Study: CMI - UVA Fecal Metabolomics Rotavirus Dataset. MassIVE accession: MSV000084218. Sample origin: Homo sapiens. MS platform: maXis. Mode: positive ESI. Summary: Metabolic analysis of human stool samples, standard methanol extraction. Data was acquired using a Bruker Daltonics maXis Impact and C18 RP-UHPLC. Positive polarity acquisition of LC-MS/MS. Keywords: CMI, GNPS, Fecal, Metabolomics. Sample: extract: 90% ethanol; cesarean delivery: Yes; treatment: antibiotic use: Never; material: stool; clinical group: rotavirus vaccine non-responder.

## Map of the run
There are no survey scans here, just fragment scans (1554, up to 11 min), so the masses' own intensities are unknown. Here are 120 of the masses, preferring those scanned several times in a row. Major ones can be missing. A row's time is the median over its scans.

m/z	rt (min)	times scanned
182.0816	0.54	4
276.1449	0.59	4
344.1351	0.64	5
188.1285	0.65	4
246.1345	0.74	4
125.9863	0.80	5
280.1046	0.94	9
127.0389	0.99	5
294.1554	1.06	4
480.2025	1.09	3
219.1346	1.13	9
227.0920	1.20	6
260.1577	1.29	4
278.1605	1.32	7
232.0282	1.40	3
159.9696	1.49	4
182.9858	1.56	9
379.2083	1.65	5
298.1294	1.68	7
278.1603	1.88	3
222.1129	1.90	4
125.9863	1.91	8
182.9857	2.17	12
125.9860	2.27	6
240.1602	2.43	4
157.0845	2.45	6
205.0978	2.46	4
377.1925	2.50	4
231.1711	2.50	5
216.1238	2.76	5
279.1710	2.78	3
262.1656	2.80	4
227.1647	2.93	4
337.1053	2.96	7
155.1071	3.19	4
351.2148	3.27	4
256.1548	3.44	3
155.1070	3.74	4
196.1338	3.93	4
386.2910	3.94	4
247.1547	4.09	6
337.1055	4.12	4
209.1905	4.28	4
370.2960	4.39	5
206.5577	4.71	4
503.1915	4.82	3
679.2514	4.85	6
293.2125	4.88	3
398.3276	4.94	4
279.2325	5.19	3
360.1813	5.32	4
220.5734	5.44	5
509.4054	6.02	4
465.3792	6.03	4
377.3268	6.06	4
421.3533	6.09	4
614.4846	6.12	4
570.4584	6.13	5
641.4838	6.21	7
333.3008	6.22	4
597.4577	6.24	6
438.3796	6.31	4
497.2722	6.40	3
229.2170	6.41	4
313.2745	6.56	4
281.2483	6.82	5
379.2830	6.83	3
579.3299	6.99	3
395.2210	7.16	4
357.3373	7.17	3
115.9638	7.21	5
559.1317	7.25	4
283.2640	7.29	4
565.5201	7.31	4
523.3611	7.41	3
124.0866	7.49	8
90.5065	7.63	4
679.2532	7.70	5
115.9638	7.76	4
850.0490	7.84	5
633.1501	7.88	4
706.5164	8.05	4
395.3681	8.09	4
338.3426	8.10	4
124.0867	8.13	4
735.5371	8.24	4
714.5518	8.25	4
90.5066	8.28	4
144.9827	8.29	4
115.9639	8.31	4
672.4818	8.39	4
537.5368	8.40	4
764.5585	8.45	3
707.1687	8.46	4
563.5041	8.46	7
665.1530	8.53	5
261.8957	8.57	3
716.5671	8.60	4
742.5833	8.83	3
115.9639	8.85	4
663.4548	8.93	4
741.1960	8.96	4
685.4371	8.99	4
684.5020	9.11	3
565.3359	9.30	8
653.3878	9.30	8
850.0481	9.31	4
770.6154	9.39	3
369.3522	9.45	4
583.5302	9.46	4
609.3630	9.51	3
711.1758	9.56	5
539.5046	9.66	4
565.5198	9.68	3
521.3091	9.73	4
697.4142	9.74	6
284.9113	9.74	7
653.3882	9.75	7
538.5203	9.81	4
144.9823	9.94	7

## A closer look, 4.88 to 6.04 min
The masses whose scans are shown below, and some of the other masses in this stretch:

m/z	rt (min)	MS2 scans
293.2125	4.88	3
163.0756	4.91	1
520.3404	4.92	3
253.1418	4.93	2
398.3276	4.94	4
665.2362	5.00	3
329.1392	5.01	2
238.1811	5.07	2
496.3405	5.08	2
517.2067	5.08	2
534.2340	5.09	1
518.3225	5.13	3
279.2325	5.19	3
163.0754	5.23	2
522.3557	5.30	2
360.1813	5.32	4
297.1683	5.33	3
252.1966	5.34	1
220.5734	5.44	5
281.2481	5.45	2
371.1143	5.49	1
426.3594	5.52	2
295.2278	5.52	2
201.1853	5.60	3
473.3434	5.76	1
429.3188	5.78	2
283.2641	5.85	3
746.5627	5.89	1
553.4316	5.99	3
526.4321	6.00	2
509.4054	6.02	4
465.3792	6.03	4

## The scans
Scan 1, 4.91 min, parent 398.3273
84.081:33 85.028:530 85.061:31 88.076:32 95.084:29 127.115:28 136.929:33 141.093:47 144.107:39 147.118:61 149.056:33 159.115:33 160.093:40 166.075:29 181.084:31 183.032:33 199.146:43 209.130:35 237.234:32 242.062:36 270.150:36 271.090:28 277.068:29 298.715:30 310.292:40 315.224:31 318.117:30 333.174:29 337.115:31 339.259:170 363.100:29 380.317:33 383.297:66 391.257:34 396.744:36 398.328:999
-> Ion formula C23H44NO4+; adduct and structure open. Estimated probability 0.91. Likely class: Fatty Acyls.
Peak assignments: 84.081 C5H10N+ | 85.028 C4H5O2+ | 88.076 C4H10NO+ | 380.317 C23H42NO3+ loss of H2O | 398.328 C23H44NO4+ (precursor)

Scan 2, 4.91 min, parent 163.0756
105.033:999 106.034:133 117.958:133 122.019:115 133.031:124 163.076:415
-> C10H11O2+; most likely C10H10O2 as [M+H]+. No structure assigned. Estimated probability 0.92.
Structure candidates for C10H10O2 [M+H]+, most likely first: Allyl benzoate, C=CCOC(=O)c1ccccc1 (33%) | Benzoylacetone, CC(=O)CC(=O)c1ccccc1 (10%) | [6-(2-methoxyethenyl)cyclohexa-2,4-dien-1-ylidene]methanone, COC=CC1C=CC=CC1=C=O (5%) | none of these (52%)
Peak assignments: 105.033 C7H5O+ loss of C3H6O | 163.076 C10H11O2+ (precursor)

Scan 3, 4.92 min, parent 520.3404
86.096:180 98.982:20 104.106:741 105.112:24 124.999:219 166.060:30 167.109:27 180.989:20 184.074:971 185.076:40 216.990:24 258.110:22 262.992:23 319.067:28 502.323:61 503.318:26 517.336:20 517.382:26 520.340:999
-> [M+H]+ of LPC 18:2, C26H50NO7P (rule-based lipid annotation).
Peak assignments: 86.096 C5H12N+ | 104.106 C5H14NO+ | 184.074 C5H15NO4P+ | 520.340 C26H51NO7P+ (precursor)

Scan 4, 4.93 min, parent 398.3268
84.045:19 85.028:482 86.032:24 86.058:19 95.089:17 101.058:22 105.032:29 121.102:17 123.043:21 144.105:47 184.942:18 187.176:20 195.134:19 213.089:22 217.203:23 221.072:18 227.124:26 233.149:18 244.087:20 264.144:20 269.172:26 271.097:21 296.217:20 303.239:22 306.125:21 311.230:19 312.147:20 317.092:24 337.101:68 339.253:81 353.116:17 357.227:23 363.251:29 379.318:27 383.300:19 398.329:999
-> Ion formula C23H44NO4+; adduct and structure open. Estimated probability 0.98. Likely class: Fatty Acyls.
Peak assignments: 85.028 C4H5O2+ | 123.043 C7H7O2+ | 339.253 C20H35O4+ loss of C3H9N | 398.329 C23H44NO4+ (precursor)

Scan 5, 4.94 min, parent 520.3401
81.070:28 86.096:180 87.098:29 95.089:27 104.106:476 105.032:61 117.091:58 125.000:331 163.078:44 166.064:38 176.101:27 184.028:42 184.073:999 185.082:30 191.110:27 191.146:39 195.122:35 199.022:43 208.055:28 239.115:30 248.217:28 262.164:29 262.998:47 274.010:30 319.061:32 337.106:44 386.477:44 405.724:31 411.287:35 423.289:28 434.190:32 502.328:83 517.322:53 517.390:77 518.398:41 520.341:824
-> Lipid: LPC 18:2 (C26H50NO7P, [M+H]+).
Peak assignments: 86.096 C5H12N+ | 104.106 C5H14NO+ | 117.091 C6H13O2+ | 125.000 C2H6O4P+ | 184.073 C5H15NO4P+ | 520.341 C26H51NO7P+ (precursor)

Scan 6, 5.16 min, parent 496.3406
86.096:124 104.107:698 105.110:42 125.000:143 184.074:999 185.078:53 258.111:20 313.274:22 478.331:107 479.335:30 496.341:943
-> lysophosphatidylcholine; LPC 16:0; C24H50NO7P; [M+H]+. Branching and the place of the chain on the backbone are not determined.
Peak assignments: 86.096 C5H12N+ | 104.107 C5H14NO+ | 125.000 C2H6O4P+ | 184.074 C5H15NO4P+ | 478.331 C24H49NO6P+ loss of H2O | 496.341 C24H51NO7P+ (precursor)

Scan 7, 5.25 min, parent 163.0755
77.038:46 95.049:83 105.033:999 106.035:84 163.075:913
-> Ion formula C10H11O2+; adduct and structure open. May be an in-source fragment. Estimated probability 1.00.
Peak assignments: 77.038 C6H5+ loss of C4H6O2 | 95.049 C6H7O+ loss of C4H4O | 105.033 C7H5O+ loss of C3H6O | 163.075 C10H11O2+ (precursor)

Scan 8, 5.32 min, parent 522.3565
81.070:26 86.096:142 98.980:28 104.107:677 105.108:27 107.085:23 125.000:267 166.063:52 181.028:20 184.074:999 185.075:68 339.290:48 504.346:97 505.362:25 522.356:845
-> Level 3: LPC 18:1 | C26H52NO7P | [M+H]+.
Peak assignments: 86.096 C5H12N+ | 104.107 C5H14NO+ | 125.000 C2H6O4P+ | 166.063 C5H13NO3P+ | 184.074 C5H15NO4P+ | 339.290 C21H39O3+ loss of C5H14NO4P | 504.346 C26H51NO6P+ loss of H2O | 522.356 C26H53NO7P+ (precursor)

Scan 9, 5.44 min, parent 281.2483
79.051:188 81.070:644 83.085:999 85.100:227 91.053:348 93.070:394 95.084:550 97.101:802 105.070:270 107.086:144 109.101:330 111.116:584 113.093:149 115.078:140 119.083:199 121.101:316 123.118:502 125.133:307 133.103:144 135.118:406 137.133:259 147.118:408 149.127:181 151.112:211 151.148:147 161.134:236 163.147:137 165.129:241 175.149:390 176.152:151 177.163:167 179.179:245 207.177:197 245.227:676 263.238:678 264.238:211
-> Ion formula C18H33O2+; adduct and structure open. Estimated probability 1.00.
Peak assignments: 81.070 C6H9+ | 83.085 C6H11+ loss of C12H22O2 | 93.070 C7H9+ loss of C11H24O2 | 97.101 C7H13+ loss of C11H20O2 | 105.070 C8H9+ | 107.086 C8H11+ loss of C10H22O2 | 109.101 C8H13+ loss of C10H20O2 | 111.116 C8H15+ loss of C10H18O2 | 121.101 C9H13+ loss of C9H20O2 | 123.118 C9H15+ loss of C9H18O2 | 125.133 C9H17+ loss of C9H16O2 | 137.133 C10H17+ loss of C8H16O2 | 151.112 C10H15O+ loss of C8H18O | 151.148 C11H19+ loss of C7H14O2 | 163.147 C12H19+ loss of C6H14O2 | 177.163 C13H21+ loss of C5H12O2 | 179.179 C13H23+ loss of C5H10O2 | 245.227 C18H29+ loss of 2 H2O | 263.238 C18H31O+ loss of H2O

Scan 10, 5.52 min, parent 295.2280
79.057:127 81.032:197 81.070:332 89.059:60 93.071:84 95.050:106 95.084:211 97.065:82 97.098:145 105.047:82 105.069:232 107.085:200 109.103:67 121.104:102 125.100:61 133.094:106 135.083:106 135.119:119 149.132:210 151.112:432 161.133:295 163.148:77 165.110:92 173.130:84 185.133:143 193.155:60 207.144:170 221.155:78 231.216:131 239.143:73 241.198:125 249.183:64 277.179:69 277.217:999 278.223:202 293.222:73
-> Ion formula C18H31O3+; adduct and structure open. Estimated probability 1.00.
Peak assignments: 81.070 C6H9+ | 95.050 C6H7O+ | 97.065 C6H9O+ loss of C12H22O2 | 105.069 C8H9+ loss of C10H22O3 | 107.085 C8H11+ loss of C10H20O3 | 149.132 C11H17+ loss of C7H14O3 | 151.112 C10H15O+ loss of C8H16O2 | 161.133 C12H17+ loss of C6H14O3 | 163.148 C12H19+ loss of C6H12O3 | 221.155 C14H21O2+ loss of C4H10O | 277.217 C18H29O2+ loss of H2O

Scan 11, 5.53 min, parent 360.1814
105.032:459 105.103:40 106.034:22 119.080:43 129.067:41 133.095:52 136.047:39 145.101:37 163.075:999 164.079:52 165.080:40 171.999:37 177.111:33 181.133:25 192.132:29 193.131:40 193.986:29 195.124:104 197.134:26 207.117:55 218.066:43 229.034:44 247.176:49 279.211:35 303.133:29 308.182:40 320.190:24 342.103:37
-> Ion formula C20H26NO5+; adduct and structure open. Estimated probability 0.93.
Peak assignments: 163.075 C10H11O2+ loss of C10H15NO3 | 207.117 C16H15+ loss of C4H11NO5

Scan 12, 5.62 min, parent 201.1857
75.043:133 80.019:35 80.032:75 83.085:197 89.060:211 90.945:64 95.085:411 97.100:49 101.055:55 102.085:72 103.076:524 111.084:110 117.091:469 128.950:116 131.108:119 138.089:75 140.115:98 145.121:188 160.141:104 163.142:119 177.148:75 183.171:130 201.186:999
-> Ion formula C12H25O2+; adduct and structure open. Estimated probability 0.91.
Peak assignments: 83.085 C6H11+ loss of C6H14O2 | 95.085 C7H11+ | 103.076 C5H11O2+ loss of C7H14 | 117.091 C6H13O2+ loss of C6H12 | 201.186 C12H25O2+ (precursor)

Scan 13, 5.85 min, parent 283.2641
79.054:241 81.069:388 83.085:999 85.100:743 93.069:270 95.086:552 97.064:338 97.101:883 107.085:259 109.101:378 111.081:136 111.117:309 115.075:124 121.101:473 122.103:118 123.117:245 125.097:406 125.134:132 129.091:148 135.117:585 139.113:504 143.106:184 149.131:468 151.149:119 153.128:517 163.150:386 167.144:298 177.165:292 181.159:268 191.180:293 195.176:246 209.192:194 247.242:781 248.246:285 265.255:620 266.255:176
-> Ion formula C18H35O2+; adduct and structure open. Estimated probability 1.00.
Peak assignments: 79.054 C6H7+ | 81.069 C6H9+ | 83.085 C6H11+ | 93.069 C7H9+ | 95.086 C7H11+ loss of C11H24O2 | 97.064 C6H9O+ loss of C12H26O | 97.101 C7H13+ loss of C11H22O2 | 109.101 C8H13+ loss of C10H22O2 | 111.081 C7H11O+ loss of C11H24O | 111.117 C8H15+ loss of C10H20O2 | 115.075 C6H11O2+ loss of C12H24 | 121.101 C9H13+ | 123.117 C9H15+ loss of C9H20O2 | 125.097 C8H13O+ loss of C10H22O | 129.091 C7H13O2+ loss of C11H22 | 135.117 C10H15+ | 139.113 C9H15O+ loss of C9H20O | 143.106 C8H15O2+ loss of C10H20 | 151.149 C11H19+ loss of C7H16O2 | 153.128 C10H17O+ loss of C8H18O | 181.159 C12H21O+ loss of C6H14O | 247.242 C18H31+ loss of 2 H2O

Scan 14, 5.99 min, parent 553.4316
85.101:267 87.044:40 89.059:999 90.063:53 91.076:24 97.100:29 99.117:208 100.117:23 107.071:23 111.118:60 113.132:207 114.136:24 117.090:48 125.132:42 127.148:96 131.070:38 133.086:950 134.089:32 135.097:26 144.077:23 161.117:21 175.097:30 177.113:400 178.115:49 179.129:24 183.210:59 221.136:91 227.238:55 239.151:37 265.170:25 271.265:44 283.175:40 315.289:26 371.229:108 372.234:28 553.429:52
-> C29H61O9+; most likely C29H60O9 as [M+H]+. No structure assigned. Estimated probability 0.96. Likely class: Organooxygen compounds.
Structure candidates for C29H60O9 [M+H]+, most likely first: CCCCCCCCCCCCCOCCOCCOCCOCCOCCOCCOCCOCCO (36%) | CC(C)CCCCCCCCCCOCCOCCOCCOCCOCCOCCOCCOCCO (5%) | none of these (59%)
Peak assignments: 85.101 C6H13+ | 87.044 C4H7O2+ | 89.059 C4H9O2+ | 99.117 C7H15+ | 111.118 C8H15+ | 113.132 C8H17+ | 117.090 C6H13O2+ | 125.132 C9H17+ | 127.148 C9H19+ | 133.086 C6H13O3+ | 177.113 C8H17O4+ | 227.238 C15H31O+ | 283.175 C12H27O7+ | 553.429 C29H61O9+ (precursor)

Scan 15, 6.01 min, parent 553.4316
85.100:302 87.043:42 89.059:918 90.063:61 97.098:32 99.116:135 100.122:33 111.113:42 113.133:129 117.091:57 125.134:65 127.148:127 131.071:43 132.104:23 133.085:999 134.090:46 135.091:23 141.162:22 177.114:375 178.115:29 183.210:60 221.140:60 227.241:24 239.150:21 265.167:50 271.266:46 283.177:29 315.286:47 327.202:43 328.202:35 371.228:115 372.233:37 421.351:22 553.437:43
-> C29H61O9+; most likely C29H60O9 as [M+H]+. No structure assigned. Estimated probability 0.95. Likely class: Organooxygen compounds.
Structure candidates for C29H60O9 [M+H]+, most likely first: CCCCCCCCCCCCCOCCOCCOCCOCCOCCOCCOCCOCCO (36%) | CC(C)CCCCCCCCCCOCCOCCOCCOCCOCCOCCOCCOCCO (5%) | none of these (59%)
Peak assignments: 85.100 C6H13+ | 87.043 C4H7O2+ | 89.059 C4H9O2+ | 99.116 C7H15+ | 113.133 C8H17+ | 117.091 C6H13O2+ | 127.148 C9H19+ | 131.071 C6H11O3+ | 133.085 C6H13O3+ | 327.202 C14H31O8+ | 371.228 C16H35O9+ loss of C13H26 | 553.437 C29H61O9+ (precursor)

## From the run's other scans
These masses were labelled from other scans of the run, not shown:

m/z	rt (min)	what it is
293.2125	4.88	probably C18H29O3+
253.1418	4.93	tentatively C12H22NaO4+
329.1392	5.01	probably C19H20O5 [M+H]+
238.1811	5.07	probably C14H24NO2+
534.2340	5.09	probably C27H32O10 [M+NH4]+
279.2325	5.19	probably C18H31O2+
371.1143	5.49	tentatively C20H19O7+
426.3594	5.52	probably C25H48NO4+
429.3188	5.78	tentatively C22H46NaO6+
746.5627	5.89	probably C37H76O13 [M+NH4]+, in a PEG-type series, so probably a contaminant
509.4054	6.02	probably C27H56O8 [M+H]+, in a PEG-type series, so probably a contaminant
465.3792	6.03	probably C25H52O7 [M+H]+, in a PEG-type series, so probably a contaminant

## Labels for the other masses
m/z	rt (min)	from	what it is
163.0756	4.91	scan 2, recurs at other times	probably C10H10O2 [M+H]+ (perhaps background, or a peak's tail)
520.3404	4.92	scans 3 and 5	LPC 18:2, C26H50NO7P [M+H]+
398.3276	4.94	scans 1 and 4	C23H44NO4+
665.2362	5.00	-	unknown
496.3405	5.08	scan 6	LPC 16:0, C24H50NO7P [M+H]+
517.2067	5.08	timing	probably [M+H]+ of the molecule that gives 534.2340 (C27H32O10)
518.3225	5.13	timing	probably [M+Na]+ of the molecule that gives 496.3405 (LPC 16:0)
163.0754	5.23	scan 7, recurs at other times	C10H11O2+ (perhaps background, or a peak's tail)
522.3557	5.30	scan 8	LPC 18:1, C26H52NO7P [M+H]+
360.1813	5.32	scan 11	C20H26NO5+
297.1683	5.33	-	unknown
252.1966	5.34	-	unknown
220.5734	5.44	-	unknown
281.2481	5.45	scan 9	C18H33O2+
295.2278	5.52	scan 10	C18H31O3+
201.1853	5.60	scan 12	C12H25O2+
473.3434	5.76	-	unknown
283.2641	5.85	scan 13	C18H35O2+
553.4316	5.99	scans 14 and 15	probably C29H60O9 [M+H]+, in a PEG-type series, so probably a contaminant
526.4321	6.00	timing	probably [M+NH4]+ of the molecule that gives 509.4054 (C27H56O8), in a PEG-type series, so probably a contaminant

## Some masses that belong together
- At 5.08 min, 2 masses probably come from one molecule, LPC 16:0 (C24H50NO7P): 496.3405 [M+H]+ and 518.3225 [M+Na]+.
- At 5.09 min, 2 masses probably come from one molecule, C27H32O10: 534.2340 [M+NH4]+ and 517.2067 [M+H]+.
- At 6.02 min, 2 masses probably come from one molecule, C27H56O8, in a PEG-type series, so probably a contaminant: 509.4054 [M+H]+ and 526.4321 [M+NH4]+.